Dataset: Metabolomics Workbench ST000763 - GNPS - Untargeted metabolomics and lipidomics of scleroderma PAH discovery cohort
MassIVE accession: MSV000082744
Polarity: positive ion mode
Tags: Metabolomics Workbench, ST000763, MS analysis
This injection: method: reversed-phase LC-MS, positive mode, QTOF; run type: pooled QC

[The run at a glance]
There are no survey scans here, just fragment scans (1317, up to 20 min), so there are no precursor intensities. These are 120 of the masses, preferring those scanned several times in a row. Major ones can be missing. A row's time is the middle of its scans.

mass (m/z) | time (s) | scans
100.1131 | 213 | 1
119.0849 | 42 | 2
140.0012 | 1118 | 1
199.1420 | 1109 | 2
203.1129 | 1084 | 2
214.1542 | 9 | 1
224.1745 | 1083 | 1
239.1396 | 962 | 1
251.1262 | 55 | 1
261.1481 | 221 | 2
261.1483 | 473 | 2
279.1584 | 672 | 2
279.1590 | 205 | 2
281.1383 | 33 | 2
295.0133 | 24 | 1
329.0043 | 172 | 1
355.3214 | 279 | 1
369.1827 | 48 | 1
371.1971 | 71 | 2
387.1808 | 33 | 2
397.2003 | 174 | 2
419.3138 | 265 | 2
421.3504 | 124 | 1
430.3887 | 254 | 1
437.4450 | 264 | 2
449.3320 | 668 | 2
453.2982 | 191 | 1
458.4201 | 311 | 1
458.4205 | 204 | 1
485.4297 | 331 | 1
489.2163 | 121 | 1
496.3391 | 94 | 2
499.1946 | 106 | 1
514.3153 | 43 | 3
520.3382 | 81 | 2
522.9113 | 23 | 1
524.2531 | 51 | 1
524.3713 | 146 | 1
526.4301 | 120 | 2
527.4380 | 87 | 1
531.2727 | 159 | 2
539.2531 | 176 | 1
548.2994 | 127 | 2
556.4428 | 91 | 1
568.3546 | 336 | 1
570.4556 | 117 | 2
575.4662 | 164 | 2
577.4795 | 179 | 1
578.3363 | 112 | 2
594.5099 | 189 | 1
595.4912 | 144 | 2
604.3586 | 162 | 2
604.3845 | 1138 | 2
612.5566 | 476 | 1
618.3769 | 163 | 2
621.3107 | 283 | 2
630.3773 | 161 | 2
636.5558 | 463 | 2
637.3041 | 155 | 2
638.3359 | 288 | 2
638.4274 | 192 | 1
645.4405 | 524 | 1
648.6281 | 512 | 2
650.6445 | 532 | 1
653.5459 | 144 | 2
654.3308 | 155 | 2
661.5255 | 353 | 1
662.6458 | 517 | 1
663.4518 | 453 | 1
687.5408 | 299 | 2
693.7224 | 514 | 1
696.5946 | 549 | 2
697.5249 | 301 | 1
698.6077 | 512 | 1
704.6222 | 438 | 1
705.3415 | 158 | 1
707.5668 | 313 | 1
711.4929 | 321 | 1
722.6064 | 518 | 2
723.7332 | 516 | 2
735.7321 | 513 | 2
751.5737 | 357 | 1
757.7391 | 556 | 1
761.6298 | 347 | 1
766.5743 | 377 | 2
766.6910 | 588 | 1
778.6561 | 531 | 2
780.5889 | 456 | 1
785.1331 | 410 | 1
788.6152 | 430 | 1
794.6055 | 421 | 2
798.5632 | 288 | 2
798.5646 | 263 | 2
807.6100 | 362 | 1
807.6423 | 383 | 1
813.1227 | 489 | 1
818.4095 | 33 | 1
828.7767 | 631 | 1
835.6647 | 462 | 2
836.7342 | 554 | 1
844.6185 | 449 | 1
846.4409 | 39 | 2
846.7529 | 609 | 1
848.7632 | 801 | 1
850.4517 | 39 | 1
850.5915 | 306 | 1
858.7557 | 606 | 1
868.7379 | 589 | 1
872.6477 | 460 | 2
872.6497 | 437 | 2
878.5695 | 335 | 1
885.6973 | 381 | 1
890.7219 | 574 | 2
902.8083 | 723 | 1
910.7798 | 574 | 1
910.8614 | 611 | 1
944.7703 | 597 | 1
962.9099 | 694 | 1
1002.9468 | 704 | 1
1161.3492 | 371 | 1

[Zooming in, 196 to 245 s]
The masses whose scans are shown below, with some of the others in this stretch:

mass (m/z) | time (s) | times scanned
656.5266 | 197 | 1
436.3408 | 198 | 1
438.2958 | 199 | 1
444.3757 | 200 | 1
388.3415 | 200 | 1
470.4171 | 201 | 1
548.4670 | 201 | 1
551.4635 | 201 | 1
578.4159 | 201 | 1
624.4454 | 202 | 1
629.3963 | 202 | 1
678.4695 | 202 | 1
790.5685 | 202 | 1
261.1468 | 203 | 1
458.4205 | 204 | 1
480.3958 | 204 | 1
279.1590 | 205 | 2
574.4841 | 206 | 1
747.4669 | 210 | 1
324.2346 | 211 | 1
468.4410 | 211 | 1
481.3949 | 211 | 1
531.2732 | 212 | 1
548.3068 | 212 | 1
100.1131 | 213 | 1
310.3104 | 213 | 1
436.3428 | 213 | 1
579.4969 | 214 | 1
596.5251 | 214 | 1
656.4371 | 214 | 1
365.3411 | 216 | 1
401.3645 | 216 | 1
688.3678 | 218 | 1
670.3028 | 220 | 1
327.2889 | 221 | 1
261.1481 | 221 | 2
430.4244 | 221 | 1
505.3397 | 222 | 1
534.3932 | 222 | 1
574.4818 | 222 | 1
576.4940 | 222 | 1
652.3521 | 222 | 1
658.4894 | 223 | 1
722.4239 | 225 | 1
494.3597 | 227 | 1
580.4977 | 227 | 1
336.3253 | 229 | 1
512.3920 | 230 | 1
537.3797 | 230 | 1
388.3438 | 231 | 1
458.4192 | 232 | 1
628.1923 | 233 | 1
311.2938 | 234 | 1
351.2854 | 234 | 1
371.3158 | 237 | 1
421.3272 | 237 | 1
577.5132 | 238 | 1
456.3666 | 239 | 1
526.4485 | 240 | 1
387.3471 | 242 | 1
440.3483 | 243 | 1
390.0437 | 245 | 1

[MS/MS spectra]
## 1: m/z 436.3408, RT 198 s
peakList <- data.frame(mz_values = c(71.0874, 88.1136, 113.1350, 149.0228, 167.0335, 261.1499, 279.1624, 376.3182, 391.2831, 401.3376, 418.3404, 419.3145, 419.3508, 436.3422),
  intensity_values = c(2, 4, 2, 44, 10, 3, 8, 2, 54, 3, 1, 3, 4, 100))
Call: Ion formula probably C26H46NO4+. A better scan would help confirm this.
Peak assignments: m/z 149.0228 C8H5O3+; m/z 167.0335 C8H7O4+; m/z 391.2831 C24H39O4+ (C2H7N lost); m/z 419.3145 C26H43O4+ (NH3 lost); m/z 436.3422 precursor

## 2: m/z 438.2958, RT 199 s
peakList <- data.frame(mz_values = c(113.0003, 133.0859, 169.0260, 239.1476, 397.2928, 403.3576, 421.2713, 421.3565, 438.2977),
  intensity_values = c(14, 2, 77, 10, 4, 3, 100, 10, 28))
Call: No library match. Candidate ion formulas, none certain: C21H45NO6P+, score 0.46. Losses from the precursor: NH3 to 421.2713.

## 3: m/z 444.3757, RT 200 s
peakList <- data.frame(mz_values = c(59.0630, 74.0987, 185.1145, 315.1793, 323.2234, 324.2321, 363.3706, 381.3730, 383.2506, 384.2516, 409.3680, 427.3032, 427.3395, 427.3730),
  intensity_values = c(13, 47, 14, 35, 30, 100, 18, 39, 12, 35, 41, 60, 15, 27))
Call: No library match. No formula scored well.

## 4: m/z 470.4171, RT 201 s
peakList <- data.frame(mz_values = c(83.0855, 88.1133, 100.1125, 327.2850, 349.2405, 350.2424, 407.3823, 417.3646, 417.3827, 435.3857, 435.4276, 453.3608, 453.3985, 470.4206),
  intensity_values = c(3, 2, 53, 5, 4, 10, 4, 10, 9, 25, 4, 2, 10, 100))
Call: Ion formula C28H56NO4+; adduct and structure open. A better scan would help confirm this.
Peak assignments: m/z 83.0855 C6H11+; m/z 435.3857 C28H51O3+ (H2O + NH3 lost); m/z 470.4206 precursor

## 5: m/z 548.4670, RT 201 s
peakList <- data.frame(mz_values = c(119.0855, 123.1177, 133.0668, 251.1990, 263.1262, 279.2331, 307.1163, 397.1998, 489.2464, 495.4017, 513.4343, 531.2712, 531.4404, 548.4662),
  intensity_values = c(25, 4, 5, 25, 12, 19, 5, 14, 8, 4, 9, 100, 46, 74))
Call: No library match. No formula scored well. Losses from the precursor: NH3 to 531.4404. Fragments with one fitting formula: 119.0855 C9H11+.

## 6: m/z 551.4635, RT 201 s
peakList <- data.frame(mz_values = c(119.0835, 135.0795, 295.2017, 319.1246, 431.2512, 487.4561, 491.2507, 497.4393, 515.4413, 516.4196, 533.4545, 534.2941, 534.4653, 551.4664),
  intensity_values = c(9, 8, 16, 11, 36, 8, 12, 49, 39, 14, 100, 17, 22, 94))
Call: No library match. No formula scored well. Losses from the precursor: H2O to 533.4545, 2 H2O to 515.4413.

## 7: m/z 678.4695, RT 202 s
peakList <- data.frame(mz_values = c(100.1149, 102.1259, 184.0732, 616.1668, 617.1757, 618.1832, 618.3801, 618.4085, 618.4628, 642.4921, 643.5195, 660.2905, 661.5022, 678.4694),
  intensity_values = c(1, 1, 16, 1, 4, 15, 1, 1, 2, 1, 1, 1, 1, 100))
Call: A weak lead: PC 27:1;O, C35H68NO9P, [M+H]+.

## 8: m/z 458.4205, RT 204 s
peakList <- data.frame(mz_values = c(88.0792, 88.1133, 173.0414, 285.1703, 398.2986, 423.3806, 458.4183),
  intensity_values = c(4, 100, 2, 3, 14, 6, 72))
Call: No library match. Candidate ion formulas, none certain: C27H56NO4+, score 0.43. Fragments with one fitting formula: 88.1133 C5H14N+.

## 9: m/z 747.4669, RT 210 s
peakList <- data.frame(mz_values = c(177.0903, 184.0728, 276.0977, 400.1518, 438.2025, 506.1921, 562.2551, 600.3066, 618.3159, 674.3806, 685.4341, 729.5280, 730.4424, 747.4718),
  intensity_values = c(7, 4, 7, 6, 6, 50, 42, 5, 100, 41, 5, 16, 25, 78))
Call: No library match. Candidate ion formulas, none certain: C43H63N4O7+, score 0.11. Losses from the precursor: NH3 to 730.4424.

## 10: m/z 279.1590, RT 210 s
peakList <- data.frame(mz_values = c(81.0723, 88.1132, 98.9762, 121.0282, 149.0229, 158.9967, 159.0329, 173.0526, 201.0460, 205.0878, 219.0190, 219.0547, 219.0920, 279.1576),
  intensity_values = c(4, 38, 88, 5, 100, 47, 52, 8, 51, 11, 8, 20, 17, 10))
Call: Likely calcium adduct ion: CaC10H27N2O4+.

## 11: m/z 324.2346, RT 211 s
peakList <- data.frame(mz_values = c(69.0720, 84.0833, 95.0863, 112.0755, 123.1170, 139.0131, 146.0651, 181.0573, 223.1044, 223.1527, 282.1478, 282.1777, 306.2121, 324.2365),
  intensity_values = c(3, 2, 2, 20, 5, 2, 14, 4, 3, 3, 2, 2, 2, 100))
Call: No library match. No formula scored well. Fragments with one fitting formula: 123.1170 C9H15+, 95.0863 C7H11+.

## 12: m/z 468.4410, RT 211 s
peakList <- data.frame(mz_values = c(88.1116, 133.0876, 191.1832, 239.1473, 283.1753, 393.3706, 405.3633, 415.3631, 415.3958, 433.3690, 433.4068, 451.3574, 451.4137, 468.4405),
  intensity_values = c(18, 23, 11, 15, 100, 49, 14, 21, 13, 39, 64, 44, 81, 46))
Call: Ion formula probably C29H58NO3+.

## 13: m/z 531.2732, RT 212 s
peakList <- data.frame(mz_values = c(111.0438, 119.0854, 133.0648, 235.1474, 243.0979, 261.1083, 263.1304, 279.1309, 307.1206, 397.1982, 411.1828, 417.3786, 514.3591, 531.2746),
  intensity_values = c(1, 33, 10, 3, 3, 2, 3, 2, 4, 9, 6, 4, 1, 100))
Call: Ion formula probably C33H39O6+. Another ion of the same compound would help confirm this.
Peak assignments: m/z 119.0854 C9H11+; m/z 133.0648 C9H9O+; m/z 235.1474 C18H19+; m/z 397.1982 C31H25+; m/z 411.1828 C24H27O6+; m/z 531.2746 precursor

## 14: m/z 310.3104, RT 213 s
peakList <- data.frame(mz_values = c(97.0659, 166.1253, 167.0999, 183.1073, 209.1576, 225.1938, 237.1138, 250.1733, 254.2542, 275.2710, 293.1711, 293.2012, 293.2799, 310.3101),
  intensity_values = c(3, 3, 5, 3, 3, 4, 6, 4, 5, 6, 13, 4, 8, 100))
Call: Ion formula probably C20H40NO+.

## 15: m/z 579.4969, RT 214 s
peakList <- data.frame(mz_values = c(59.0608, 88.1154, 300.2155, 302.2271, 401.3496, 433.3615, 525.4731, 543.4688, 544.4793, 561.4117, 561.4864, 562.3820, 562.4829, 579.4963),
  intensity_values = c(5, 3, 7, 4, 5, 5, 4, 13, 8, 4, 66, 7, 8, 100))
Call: Ion formula probably C36H67O5+.
Peak assignments: m/z 561.4864 C36H65O4+ (H2O lost); m/z 579.4963 precursor

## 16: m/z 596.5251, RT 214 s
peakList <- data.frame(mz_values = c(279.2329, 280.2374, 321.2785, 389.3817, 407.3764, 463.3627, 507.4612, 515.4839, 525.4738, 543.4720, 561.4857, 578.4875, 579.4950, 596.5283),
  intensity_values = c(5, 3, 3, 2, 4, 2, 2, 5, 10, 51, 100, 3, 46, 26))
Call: Ion formula probably C36H70NO5+. Another ion of the same compound would help confirm this.
Peak assignments: m/z 279.2329 C18H31O2+; m/z 515.4839 C35H63O2+; m/z 561.4857 C36H65O4+ (H2O + NH3 lost); m/z 596.5283 precursor

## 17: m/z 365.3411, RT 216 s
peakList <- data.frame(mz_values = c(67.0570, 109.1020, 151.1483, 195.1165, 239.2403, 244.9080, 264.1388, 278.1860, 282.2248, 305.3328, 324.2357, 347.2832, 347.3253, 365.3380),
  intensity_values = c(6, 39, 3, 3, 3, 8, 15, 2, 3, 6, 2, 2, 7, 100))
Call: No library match. No formula scored well. Fragments with one fitting formula: 151.1483 C11H19+, 109.1020 C8H13+.

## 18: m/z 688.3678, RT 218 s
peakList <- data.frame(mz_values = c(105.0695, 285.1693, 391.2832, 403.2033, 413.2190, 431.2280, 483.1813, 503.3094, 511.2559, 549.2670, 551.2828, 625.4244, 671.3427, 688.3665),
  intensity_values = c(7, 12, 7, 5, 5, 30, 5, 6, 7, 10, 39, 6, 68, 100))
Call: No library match. Candidate ion formulas, none certain: C37H54NO11+, score 0.51. If right, neutral C37H50O11, [M+NH4]+. Under C37H54NO11+: fragments: 671.3427 C37H51O11+, 551.2828 C29H43O10+, 549.2670 C29H41O10+, 511.2559 C26H39O10+, 431.2280 C21H35O9+, 413.2190 C21H33O8+, 391.2832 C24H39O4+, 285.1693 C15H25O5+, 105.0695 C8H9+. Losses from the precursor: NH3 to 671.3427.

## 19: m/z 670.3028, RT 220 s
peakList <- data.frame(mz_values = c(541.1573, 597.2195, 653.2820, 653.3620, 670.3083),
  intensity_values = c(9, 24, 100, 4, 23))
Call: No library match. Candidate ion formulas, none certain: C32H48NO14+, score 0.08.

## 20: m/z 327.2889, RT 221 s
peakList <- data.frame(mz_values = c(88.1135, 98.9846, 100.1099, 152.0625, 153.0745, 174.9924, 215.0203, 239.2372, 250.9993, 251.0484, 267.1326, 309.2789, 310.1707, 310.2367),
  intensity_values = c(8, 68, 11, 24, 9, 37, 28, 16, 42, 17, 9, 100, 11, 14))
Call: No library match. No formula scored well. Losses from the precursor: H2O to 309.2789.

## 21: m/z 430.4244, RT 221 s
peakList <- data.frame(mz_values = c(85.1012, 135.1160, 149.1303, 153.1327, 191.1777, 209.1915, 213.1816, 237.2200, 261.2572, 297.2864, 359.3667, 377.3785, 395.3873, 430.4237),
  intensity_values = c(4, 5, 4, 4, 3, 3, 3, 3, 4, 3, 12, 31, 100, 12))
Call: Likely formula C26H52O3 ([M+NH4]+, ion C26H56NO3+).
Structure candidates for C26H52O3 [M+NH4]+, most likely first: 0.05 16-hydroxyhexacosanoic acid, CCCCCCCCCCC(O)CCCCCCCCCCCCCCC(=O)O; 0.04 17-hydroxyhexacosanoic acid, CCCCCCCCCC(O)CCCCCCCCCCCCCCCC(=O)O; 0.04 15-hydroxyhexacosanoic acid, CCCCCCCCCCCC(O)CCCCCCCCCCCCCC(=O)O; 0.04 14-hydroxyhexacosanoic acid, CCCCCCCCCCCCC(O)CCCCCCCCCCCCC(=O)O; 0.04 20-hydroxyhexacosanoic acid, CCCCCCC(O)CCCCCCCCCCCCCCCCCCC(=O)O; 0.79 something else
Peak assignments: m/z 135.1160 C10H15+; m/z 359.3667 C26H47+; m/z 377.3785 C26H49O+ (2 H2O + NH3 lost); m/z 395.3873 C26H51O2+ (H2O + NH3 lost); m/z 430.4237 precursor

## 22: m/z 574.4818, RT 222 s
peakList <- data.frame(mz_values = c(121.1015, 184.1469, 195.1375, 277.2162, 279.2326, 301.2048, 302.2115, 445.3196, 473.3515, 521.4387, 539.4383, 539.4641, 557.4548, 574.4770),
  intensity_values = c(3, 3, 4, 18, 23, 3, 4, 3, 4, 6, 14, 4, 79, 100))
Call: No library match. Candidate ion formulas, none certain: C36H64NO4+, score 0.89. If right, neutral C36H60O4, [M+NH4]+. Under C36H64NO4+: assigned product ions: 557.4548 C36H61O4+, 521.4387 C36H57O2+, 302.2115 C19H28NO2+, 279.2326 C18H31O2+, 277.2162 C18H29O2+, 195.1375 C12H19O2+. Losses from the precursor: NH3 to 557.4548.

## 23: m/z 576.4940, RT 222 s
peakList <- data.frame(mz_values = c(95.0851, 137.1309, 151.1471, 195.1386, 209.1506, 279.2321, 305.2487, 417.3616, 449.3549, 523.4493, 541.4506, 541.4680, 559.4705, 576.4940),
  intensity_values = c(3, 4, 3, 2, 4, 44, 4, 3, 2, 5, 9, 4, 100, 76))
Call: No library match. Candidate ion formulas, none certain: C31H66N3O6+, score 0.19; C34H67NNaO4+, score 0.09. Losses from the precursor: NH3 to 559.4705.

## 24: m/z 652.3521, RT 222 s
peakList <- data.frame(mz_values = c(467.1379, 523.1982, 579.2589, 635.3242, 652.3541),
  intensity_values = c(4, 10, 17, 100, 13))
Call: Ion formula probably C34H56NO7P2+.
Peak assignments: m/z 523.1982 C26H37O7P2+; m/z 635.3242 C34H53O7P2+ (NH3 lost); m/z 652.3541 precursor

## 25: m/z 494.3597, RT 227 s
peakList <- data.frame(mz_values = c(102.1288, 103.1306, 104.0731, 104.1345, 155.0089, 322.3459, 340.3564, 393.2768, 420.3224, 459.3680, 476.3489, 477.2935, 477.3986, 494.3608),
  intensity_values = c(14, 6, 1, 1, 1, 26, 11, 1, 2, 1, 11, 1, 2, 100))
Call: Probably LPE O-20:1, C25H52NO6P, as [M+H]+.
Peak assignments: m/z 102.1288 C6H16N+; m/z 322.3459 C22H44N+; m/z 340.3564 C22H46NO+; m/z 420.3224 C22H47NO4P+ (C3H6O2 lost); m/z 476.3489 C25H51NO5P+ (H2O lost); m/z 494.3608 precursor

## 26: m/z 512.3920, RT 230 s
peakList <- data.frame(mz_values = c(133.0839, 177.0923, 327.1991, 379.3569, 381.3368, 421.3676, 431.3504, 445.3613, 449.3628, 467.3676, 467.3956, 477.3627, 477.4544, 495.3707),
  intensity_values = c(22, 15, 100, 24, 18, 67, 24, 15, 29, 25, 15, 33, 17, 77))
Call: Likely formula C29H50O6 ([M+NH4]+, ion C29H54NO6+). A better scan would help confirm this.
Peak assignments: m/z 177.0923 C11H13O2+; m/z 379.3569 C25H47O2+; m/z 381.3368 C24H45O3+; m/z 421.3676 C27H49O3+ (C2H5NO3 lost); m/z 431.3504 C28H47O3+; m/z 449.3628 C28H49O4+ (CH5NO2 lost); m/z 495.3707 C29H51O6+ (NH3 lost)

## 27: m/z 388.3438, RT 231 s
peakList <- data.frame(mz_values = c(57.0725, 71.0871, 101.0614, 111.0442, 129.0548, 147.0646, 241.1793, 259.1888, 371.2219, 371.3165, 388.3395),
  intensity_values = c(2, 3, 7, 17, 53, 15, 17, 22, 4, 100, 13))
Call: Likely Di(2-ethylhexyl) adipate, CCCCC(CC)COC(=O)CCCCC(=O)OCC(CC)CCCC (C22H42O4, [M+NH4]+). Class: Fatty Acyls.
Structure candidates for C22H42O4 [M+NH4]+, most likely first: 0.85 Di(2-ethylhexyl) adipate, CCCCC(CC)COC(=O)CCCCC(=O)OCC(CC)CCCC; 0.07 Dioctyl adipate, CCCCCCCCOC(=O)CCCCC(=O)OCCCCCCCC; 0.08 something else
Peak assignments: m/z 111.0442 C6H7O2+; m/z 129.0548 C6H9O3+; m/z 147.0646 C6H11O4+; m/z 371.3165 C22H43O4+ (NH3 lost); m/z 388.3395 precursor

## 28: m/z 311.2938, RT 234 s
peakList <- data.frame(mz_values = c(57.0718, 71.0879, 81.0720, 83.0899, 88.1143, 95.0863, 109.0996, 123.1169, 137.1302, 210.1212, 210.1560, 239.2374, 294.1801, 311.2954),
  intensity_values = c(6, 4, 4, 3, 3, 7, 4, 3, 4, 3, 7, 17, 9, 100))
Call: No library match. No formula scored well. Fragments with one fitting formula: 123.1169 C9H15+, 95.0863 C7H11+.

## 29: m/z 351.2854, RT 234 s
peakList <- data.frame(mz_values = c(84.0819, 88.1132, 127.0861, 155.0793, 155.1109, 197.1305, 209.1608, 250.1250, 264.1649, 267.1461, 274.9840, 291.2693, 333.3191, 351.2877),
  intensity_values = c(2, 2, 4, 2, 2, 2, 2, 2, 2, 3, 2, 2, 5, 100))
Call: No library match. No formula scored well. Fragments with one fitting formula: 88.1132 C5H14N+, 84.0819 C5H10N+. Often a marker: 84.0819 (lysine or pipecolate immonium); isomers are possible.

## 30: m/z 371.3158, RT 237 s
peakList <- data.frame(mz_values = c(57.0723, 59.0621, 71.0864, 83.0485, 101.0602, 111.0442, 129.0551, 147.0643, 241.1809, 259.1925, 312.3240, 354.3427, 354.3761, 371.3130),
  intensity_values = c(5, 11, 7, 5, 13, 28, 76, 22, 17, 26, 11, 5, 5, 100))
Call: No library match. No formula scored well. Fragments with one fitting formula: 129.0551 C6H9O3+, 101.0602 C5H9O2+, 71.0864 C5H11+.

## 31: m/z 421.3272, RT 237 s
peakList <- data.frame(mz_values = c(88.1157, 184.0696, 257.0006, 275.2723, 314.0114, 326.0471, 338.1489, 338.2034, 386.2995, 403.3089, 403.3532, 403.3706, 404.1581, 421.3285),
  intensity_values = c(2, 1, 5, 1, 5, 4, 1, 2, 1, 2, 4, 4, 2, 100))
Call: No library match. No formula scored well.

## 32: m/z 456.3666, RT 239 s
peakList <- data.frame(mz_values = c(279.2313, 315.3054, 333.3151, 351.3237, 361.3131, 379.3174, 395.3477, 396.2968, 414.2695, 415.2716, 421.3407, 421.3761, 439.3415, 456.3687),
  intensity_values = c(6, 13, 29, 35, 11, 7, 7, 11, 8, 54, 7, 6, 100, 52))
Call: Likely formula C26H46O5 ([M+NH4]+, ion C26H50NO5+). A better scan would help confirm this.
Structure candidates for C26H46O5 [M+NH4]+, most likely first: 0.37 CCCCCCCCCCCCCCCCCC=C1CC(CO)(COC(C)=O)OC1=O; 0.63 something else
Peak assignments: m/z 279.2313 C18H31O2+; m/z 315.3054 C23H39+; m/z 333.3151 C23H41O+; m/z 439.3415 C26H47O5+ (NH3 lost); m/z 456.3687 precursor

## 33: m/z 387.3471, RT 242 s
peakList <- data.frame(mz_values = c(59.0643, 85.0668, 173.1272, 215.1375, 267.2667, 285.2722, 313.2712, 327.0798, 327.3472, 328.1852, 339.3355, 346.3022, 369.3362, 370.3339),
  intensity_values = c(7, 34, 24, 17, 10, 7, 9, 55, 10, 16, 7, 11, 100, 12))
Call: Ion formula C23H47O4+; adduct and structure open. A better scan would help confirm this.

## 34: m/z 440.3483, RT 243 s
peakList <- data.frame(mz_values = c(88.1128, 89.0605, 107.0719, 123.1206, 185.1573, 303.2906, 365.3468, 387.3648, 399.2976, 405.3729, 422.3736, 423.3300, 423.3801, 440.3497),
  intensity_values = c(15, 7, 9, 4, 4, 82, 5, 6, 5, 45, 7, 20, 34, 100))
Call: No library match. No formula scored well. Fragments with one fitting formula: 89.0605 C4H9O2+, 88.1128 C5H14N+.

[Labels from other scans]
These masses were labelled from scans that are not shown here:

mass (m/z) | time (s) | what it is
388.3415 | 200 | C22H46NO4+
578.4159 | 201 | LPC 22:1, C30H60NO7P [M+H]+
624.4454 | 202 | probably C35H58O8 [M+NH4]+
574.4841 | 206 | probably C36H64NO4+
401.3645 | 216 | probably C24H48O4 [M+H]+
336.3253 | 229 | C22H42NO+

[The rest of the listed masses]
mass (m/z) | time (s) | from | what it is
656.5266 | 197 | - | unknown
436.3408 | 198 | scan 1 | tentatively C26H46NO4+
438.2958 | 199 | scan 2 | unknown
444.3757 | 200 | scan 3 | unknown
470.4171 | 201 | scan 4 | probably C28H56NO4+
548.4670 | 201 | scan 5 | unknown
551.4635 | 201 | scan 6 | unknown
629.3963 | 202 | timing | probably [M+Na]+ of the molecule that gives 624.4454 (C35H58O8)
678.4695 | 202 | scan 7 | tentatively PC 27:1;O, C35H68NO9P [M+H]+
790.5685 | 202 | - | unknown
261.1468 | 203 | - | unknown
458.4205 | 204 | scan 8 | unknown
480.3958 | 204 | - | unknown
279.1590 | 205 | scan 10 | probably a calcium adduct ion
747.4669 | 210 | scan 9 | unknown
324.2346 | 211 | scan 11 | unknown
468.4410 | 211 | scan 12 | tentatively C29H58NO3+
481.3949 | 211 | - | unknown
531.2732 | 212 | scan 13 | tentatively C33H39O6+
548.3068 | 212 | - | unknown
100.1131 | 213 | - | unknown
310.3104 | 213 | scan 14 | tentatively C20H40NO+
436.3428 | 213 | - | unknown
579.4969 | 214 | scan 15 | tentatively C36H67O5+
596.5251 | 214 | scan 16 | tentatively C36H70NO5+
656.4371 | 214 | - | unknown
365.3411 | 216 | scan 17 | unknown
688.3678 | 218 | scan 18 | unknown
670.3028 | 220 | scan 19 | unknown
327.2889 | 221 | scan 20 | unknown
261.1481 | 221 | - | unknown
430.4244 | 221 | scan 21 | probably C26H52O3 [M+NH4]+
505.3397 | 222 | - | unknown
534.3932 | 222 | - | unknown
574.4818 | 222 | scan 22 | unknown
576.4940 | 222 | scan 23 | unknown
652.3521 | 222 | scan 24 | tentatively C34H56NO7P2+
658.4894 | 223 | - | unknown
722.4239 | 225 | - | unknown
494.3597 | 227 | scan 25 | likely LPE O-20:1, C25H52NO6P [M+H]+
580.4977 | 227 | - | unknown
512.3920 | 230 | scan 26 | probably C29H50O6 [M+NH4]+
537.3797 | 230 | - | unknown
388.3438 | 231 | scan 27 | likely Di(2-ethylhexyl) adipate, C22H42O4 [M+NH4]+, usually a lab contaminant
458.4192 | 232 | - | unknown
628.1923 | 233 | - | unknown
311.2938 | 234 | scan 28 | unknown
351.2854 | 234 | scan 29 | unknown
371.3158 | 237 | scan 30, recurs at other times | unknown (perhaps background, or a peak's tail)
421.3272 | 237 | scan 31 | unknown
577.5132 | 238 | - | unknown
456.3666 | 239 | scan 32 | probably C26H46O5 [M+NH4]+
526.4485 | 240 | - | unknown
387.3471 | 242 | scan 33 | probably C23H47O4+
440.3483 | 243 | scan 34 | unknown
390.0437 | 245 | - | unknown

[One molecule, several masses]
- At 202 s, 2 masses probably come from one molecule, C35H58O8: 624.4454 [M+NH4]+ and 629.3963 [M+Na]+.